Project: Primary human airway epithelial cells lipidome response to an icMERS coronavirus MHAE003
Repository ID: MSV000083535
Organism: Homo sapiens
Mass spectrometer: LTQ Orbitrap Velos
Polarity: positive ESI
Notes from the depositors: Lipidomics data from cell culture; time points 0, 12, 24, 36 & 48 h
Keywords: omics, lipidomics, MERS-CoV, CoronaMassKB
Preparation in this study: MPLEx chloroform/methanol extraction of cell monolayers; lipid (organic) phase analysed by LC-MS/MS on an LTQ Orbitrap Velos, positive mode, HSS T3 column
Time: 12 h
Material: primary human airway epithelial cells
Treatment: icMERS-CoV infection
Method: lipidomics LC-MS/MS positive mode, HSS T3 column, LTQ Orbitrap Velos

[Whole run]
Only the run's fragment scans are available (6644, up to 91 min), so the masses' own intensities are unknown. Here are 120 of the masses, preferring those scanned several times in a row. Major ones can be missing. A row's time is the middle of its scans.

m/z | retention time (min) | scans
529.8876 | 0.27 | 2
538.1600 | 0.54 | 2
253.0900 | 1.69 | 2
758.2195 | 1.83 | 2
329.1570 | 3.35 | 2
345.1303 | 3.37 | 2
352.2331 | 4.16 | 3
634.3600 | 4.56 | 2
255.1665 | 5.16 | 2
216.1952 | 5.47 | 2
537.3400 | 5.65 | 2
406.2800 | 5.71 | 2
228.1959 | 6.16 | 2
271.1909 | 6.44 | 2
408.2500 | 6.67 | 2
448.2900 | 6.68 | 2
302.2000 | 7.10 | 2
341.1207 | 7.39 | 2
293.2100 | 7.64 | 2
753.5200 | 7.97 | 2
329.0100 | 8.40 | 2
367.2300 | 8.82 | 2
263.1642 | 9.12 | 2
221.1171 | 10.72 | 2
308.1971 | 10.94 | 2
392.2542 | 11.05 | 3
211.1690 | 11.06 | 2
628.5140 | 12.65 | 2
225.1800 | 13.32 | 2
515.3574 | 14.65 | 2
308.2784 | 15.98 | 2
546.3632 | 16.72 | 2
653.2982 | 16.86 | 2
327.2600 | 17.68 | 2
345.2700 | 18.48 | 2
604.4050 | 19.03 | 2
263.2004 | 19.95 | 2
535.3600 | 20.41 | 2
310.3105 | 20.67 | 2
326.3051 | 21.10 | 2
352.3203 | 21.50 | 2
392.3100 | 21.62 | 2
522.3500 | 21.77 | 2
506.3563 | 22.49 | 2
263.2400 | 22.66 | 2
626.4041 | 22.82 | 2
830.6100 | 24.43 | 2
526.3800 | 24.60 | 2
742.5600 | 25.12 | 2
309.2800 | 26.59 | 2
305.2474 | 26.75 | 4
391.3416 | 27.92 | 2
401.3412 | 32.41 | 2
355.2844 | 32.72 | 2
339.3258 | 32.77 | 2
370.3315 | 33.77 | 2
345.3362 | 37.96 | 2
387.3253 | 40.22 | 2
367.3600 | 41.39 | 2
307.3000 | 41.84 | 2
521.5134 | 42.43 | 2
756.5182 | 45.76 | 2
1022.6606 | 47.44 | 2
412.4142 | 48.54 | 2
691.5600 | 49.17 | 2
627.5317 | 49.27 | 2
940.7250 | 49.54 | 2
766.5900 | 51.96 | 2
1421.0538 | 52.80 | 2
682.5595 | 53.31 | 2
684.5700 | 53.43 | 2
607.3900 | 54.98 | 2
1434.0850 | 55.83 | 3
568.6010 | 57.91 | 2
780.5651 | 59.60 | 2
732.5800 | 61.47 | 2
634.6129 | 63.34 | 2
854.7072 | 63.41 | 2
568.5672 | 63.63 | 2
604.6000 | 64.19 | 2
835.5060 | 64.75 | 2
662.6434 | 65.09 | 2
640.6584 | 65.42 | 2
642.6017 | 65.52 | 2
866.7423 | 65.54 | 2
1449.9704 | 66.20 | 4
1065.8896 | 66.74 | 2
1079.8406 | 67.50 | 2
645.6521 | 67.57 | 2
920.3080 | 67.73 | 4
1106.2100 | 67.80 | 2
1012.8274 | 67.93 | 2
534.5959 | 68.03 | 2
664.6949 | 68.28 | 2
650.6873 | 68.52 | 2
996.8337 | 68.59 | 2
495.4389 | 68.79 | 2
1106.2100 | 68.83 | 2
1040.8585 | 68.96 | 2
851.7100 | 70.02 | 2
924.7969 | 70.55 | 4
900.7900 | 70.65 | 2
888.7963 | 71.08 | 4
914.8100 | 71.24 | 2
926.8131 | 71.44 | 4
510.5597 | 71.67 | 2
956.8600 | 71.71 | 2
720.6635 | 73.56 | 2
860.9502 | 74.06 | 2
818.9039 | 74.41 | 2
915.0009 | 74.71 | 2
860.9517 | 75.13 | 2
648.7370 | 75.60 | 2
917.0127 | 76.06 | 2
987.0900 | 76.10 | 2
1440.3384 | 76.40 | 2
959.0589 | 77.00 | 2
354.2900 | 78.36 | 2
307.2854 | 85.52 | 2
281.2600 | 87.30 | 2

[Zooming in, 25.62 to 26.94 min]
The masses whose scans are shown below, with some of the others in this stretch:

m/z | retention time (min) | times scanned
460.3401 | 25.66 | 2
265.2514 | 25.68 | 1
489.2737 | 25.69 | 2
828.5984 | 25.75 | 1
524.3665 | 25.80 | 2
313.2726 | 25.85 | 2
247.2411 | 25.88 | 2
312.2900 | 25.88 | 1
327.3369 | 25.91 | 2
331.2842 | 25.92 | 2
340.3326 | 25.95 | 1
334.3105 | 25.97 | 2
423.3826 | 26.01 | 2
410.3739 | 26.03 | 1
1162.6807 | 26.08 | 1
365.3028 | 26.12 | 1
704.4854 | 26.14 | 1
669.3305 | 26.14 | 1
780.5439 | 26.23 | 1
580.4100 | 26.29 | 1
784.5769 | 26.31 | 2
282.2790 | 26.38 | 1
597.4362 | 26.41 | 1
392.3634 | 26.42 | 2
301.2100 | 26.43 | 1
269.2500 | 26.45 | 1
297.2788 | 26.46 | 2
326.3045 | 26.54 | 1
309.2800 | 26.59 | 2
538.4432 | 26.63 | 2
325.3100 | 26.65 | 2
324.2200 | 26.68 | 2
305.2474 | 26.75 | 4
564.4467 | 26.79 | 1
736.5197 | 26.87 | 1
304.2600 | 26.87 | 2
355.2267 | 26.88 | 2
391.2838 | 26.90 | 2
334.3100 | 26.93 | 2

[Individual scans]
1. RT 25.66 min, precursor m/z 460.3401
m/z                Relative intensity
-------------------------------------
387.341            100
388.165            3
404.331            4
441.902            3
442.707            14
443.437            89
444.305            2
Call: The ion is C28H46NO4+. A better scan would help confirm this. Much of the strong signal is not assigned to this ion.

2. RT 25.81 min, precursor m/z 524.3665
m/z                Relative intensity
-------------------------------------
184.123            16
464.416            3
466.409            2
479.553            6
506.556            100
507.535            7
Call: The ion is C26H55NO7P+. A better scan would help confirm this. Much of the strong signal is not assigned to this ion.

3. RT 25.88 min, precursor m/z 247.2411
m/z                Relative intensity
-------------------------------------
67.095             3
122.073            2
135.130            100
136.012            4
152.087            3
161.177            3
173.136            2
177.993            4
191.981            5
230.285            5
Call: The ion is C18H31+. A better scan would help confirm this. Much of the strong signal is not assigned to this ion.

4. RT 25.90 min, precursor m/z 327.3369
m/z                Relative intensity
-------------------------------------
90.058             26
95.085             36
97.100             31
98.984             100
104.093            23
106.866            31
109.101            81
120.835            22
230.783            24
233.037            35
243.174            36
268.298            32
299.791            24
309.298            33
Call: By mass alone: 109.101 C8H13+, 95.085 C7H11+. No confident formula. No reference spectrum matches.

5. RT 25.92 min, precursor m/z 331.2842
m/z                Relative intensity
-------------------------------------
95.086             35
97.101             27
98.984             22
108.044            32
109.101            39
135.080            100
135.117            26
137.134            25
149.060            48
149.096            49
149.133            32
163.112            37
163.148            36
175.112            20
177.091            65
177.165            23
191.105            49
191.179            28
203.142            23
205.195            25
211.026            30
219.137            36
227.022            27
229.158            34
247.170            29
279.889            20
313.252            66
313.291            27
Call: C19H39O4+; most likely C19H38O4 as [M+H]+. No structure assigned.

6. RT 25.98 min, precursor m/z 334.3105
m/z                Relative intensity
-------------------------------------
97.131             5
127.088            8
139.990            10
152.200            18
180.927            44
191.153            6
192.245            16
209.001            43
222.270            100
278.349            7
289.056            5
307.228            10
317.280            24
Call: The ion is C22H40NO+. A better scan would help confirm this. Much of the strong signal is not assigned to this ion.

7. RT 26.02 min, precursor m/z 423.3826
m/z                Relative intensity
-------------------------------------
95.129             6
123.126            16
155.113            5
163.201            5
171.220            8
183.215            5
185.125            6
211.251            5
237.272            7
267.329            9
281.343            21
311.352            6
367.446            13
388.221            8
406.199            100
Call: The ion is C27H51O3+. A better scan would help confirm this. Much of the strong signal is not assigned to this ion.

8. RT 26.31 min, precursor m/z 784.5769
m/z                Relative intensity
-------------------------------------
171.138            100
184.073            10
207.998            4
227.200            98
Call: [M+NH4]+ of C40H78O13; probably CCCCCCCCCCCC(=O)OCCOCCOCCOCCOCCOCCOCCOCCOCCOCCOC(=O)CCCCCCC or a near isomer. Confidence 0.72. Likely class: Glycerolipids.
Peak formulas, by exact mass: 227.200 = C14H27O2+ | 171.138 = C10H19O2+

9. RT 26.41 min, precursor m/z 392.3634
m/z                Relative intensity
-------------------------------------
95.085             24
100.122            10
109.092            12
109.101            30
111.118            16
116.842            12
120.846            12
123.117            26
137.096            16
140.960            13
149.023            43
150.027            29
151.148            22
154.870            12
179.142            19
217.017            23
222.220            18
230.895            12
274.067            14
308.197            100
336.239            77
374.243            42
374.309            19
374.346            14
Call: Tentative composition C24H46N3O+. A better scan would help confirm this.

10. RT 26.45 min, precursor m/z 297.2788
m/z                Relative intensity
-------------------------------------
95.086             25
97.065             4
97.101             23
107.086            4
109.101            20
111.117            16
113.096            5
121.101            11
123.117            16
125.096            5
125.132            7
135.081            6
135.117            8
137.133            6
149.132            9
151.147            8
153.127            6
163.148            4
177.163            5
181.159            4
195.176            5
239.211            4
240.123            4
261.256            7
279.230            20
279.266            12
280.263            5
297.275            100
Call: Formula candidates: C19H37O2+ 0.92. Top candidate: [M+H]+ of C19H36O2. Assuming C19H37O2+: fragments: 181.159 C12H21O+, 163.148 C12H19+, 153.127 C10H17O+, 151.147 C11H19+, 149.132 C11H17+, 137.133 C10H17+, 135.117 C10H15+, 125.132 C9H17+, 125.096 C8H13O+, 123.117 C9H15+, 121.101 C9H13+, 113.096 C7H13O+, 111.117 C8H15+, 109.101 C8H13+, 107.086 C8H11+, 97.101 C7H13+, 97.065 C6H9O+, 95.086 C7H11+. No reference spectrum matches.

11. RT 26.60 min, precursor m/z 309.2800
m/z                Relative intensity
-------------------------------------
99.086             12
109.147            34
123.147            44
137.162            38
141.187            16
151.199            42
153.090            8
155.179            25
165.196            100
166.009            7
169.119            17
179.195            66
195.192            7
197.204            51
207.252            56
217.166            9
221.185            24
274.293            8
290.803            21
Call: The ion is C20H37O2+. A better scan would help confirm this. Much of the strong signal is not assigned to this ion.

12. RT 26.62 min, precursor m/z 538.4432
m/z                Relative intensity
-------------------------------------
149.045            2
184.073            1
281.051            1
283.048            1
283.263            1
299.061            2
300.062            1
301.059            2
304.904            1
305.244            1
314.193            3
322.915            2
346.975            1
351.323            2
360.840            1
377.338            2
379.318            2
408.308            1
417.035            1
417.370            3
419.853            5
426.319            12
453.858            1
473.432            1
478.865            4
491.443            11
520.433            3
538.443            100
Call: Tentative composition C30H61NNaO5+. Confidence 0.63.
Peak formulas, by exact mass: 538.443 = C30H61NNaO5+ precursor | 520.433 = C30H59NNaO4+ (H2O lost) | 426.319 = C22H45NNaO5+ | 417.370 = C26H50NaO2+ | 408.308 = C22H43NNaO4+ | 379.318 = C22H44NaO3+ | 377.338 = C23H46NaO2+ | 351.323 = C21H44NaO2+ | 314.193 = C14H29NNaO5+ | 305.244 = C18H34NaO2+ | 283.263 = C18H35O2+ | 149.045 = C5H9O5+

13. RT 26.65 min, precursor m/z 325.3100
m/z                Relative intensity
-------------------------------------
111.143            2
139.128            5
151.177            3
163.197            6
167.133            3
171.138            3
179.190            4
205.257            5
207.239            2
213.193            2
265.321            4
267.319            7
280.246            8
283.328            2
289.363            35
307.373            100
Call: The ion is C21H41O2+. A better scan would help confirm this. Much of the strong signal is not assigned to this ion.

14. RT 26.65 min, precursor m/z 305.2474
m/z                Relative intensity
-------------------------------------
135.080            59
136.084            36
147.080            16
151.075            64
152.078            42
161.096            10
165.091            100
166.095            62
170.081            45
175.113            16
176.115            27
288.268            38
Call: The ion is C20H33O2+.

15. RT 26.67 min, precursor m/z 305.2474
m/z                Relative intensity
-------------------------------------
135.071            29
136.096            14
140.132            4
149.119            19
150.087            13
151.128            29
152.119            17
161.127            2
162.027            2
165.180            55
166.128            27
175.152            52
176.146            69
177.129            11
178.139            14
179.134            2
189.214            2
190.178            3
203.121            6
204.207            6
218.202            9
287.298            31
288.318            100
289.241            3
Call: The ion is C20H33O2+. A better scan would help confirm this. Much of the strong signal is not assigned to this ion.

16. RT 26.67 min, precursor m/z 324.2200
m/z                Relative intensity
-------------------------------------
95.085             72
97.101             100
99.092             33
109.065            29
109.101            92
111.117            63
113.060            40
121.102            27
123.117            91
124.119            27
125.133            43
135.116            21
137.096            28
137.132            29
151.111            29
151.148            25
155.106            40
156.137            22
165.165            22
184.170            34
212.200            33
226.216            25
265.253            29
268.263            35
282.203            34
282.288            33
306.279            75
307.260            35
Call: By mass alone: 151.148 C11H19+, 137.132 C10H17+, 135.116 C10H15+, 125.133 C9H17+, 123.117 C9H15+, 111.117 C8H15+, 109.101 C8H13+, 99.092 C5H11N2+, 97.101 C7H13+, 95.085 C7H11+. Formula candidates: C15H34NO4S+ 0.13. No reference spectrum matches.

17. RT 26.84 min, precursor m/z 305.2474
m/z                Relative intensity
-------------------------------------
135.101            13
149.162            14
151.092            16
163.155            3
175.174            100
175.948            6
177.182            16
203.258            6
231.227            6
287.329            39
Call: The ion is C20H33O2+. A better scan would help confirm this. Much of the strong signal is not assigned to this ion.

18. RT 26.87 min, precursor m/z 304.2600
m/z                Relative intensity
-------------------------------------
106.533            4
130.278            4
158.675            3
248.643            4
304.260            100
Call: Tentative composition C18H35NNaO+. Another ion of the same compound would help confirm this.

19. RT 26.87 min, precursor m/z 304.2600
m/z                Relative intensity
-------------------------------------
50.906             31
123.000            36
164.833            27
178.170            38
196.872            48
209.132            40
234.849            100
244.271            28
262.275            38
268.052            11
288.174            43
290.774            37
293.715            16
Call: Tentative composition C18H35NNaO+. Another ion of the same compound would help confirm this. Much of the strong signal is not assigned to this ion.

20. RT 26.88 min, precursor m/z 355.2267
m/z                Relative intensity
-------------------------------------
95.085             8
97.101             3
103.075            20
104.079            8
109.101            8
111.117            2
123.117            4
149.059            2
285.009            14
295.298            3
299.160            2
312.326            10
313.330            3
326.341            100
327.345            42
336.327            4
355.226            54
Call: Tentative composition C23H31O3+. A better scan would help confirm this.

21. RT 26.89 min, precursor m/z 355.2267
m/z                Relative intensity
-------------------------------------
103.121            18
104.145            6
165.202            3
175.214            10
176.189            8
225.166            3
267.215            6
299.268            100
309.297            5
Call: Tentative composition C23H31O3+. A better scan would help confirm this. Much of the strong signal is not assigned to this ion.

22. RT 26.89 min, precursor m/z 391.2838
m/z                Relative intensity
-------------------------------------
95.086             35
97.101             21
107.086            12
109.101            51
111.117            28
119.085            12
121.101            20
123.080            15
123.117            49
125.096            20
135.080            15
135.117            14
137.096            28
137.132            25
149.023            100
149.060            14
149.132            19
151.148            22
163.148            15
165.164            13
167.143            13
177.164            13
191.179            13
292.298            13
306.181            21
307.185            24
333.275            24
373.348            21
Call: C24H39O4+; most likely C24H38O4 as [M+H]+. No structure assigned. Confidence 0.84.
Peak formulas, by exact mass: 306.181 = C18H26O4+• | 191.179 = C14H23+ | 177.164 = C13H21+ | 167.143 = C11H19O+ | 165.164 = C12H21+ | 163.148 = C12H19+ | 151.148 = C11H19+ | 149.132 = C11H17+ | 149.060 = C9H9O2+ | 149.023 = C8H5O3+ | 137.132 = C10H17+ | 137.096 = C9H13O+ | 135.117 = C10H15+ | 135.080 = C9H11O+ | 125.096 = C8H13O+ | 123.117 = C9H15+ | 123.080 = C8H11O+ | 121.101 = C9H13+ | 119.085 = C9H11+ | 111.117 = C8H15+ | 109.101 = C8H13+ | 107.086 = C8H11+ | 97.101 = C7H13+ | 95.086 = C7H11+

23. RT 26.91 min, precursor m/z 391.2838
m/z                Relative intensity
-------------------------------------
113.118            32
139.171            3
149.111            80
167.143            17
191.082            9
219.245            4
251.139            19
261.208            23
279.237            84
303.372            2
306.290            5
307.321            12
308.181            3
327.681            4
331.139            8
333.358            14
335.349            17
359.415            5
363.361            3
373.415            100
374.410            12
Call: The ion is C24H39O4+. A better scan would help confirm this. Much of the strong signal is not assigned to this ion.

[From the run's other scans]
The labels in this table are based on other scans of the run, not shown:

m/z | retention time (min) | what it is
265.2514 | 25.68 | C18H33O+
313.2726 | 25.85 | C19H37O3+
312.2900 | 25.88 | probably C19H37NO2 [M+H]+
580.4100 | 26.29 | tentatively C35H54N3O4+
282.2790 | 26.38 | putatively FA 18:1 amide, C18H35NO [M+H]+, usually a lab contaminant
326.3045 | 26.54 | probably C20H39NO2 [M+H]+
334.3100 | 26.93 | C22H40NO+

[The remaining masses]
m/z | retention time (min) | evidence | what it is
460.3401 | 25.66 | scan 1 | probably C28H46NO4+ (the spectrum may be mixed)
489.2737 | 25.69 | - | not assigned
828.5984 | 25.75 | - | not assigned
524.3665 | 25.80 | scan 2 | probably C26H55NO7P+ (the spectrum may be mixed)
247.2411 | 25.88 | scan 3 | probably C18H31+ (the spectrum may be mixed)
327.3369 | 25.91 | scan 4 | not assigned
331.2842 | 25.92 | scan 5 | probably C19H38O4 [M+H]+
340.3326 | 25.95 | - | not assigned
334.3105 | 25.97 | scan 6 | probably C22H40NO+ (the spectrum may be mixed)
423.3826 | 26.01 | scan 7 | probably C27H51O3+ (the spectrum may be mixed)
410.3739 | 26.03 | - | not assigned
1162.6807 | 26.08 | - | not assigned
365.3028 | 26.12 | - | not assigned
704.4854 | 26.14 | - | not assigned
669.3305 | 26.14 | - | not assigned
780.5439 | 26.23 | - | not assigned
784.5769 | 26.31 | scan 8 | likely CCCCCCCCCCCC(=O)OCCOCCOCCOCCOCCOCCOCCOCCOCCOCCOC(=O)CCCCCCC or an isomer, C40H78O13 [M+NH4]+, usually a lab contaminant
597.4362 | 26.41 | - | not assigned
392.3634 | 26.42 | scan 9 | tentatively C24H46N3O+
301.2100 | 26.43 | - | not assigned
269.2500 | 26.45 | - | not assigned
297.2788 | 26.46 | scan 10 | not assigned
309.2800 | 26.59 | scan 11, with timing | probably [M+H-NH3]+ of the molecule that gives 326.3045 (C20H39NO2)
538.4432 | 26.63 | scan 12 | tentatively C30H61NNaO5+
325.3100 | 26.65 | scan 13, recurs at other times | probably C21H41O2+ (the spectrum may be mixed) (perhaps background, or a peak's tail)
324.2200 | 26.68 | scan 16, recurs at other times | not assigned (perhaps background, or a peak's tail)
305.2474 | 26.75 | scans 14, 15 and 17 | probably C20H33O2+
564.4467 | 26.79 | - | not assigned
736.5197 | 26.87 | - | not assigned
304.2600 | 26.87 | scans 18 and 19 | tentatively C18H35NNaO+
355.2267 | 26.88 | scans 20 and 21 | tentatively C23H31O3+
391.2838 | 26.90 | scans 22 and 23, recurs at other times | probably C24H38O4 [M+H]+ (perhaps background, or a peak's tail)

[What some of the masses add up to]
- At 26.54 min, 2 masses probably come from one molecule, C20H39NO2: 326.3045 [M+H]+ and 309.2800 [M+H-NH3]+.